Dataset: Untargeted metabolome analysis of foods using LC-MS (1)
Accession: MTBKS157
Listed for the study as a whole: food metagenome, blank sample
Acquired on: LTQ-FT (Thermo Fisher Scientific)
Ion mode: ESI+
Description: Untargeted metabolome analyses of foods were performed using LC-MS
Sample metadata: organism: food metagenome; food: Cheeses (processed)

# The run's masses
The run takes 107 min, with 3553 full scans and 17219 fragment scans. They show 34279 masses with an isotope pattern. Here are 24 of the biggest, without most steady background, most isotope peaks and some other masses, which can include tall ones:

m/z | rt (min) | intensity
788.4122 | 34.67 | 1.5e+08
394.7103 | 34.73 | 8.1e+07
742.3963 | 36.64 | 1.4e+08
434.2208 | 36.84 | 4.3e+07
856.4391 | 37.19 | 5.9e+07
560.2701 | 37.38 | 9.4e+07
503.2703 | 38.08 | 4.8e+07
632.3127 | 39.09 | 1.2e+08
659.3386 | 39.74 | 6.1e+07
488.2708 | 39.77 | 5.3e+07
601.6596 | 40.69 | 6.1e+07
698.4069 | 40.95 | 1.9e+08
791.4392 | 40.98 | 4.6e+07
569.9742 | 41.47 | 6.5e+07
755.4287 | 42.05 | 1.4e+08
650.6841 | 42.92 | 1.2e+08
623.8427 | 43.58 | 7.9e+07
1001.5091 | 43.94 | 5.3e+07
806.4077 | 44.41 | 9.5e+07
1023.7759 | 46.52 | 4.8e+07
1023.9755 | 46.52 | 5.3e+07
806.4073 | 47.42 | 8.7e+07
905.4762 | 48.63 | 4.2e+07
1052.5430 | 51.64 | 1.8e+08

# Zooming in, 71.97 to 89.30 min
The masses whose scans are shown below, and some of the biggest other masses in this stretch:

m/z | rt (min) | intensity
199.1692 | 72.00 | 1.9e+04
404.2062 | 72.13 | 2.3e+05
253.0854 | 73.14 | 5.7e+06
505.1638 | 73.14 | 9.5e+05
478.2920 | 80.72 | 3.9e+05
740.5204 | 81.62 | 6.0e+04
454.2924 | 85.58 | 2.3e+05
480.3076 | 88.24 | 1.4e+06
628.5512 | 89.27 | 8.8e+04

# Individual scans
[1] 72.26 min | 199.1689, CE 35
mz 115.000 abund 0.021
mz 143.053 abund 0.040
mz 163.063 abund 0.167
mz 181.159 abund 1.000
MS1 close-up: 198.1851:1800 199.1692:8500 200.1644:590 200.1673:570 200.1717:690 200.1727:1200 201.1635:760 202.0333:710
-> Ion formula C12H23O2+; adduct and structure open. (p = 0.99)

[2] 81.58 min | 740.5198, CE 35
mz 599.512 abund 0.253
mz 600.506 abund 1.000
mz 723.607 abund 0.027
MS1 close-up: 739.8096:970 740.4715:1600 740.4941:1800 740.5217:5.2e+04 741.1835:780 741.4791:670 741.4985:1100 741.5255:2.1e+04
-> Ion formula C41H75NO8P+; adduct and structure open. (p = 0.92) Likely class: Glycerophospholipids.

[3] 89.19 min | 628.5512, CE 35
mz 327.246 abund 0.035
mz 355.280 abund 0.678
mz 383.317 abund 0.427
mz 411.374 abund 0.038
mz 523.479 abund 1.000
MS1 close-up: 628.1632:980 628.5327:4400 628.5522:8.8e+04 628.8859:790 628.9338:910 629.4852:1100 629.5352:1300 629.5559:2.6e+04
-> Ion formula C37H74NO6+; adduct and structure open. (p = 1.00) Likely class: Glycerolipids.

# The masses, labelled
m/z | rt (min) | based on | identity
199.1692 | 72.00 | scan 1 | C12H23O2+
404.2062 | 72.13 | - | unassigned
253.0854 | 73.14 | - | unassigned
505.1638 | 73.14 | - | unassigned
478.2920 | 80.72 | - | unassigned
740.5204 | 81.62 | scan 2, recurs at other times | C41H75NO8P+ (perhaps background, or a peak's tail)
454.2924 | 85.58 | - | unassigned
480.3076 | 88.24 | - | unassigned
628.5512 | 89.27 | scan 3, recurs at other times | C37H74NO6+ (perhaps background, or a peak's tail)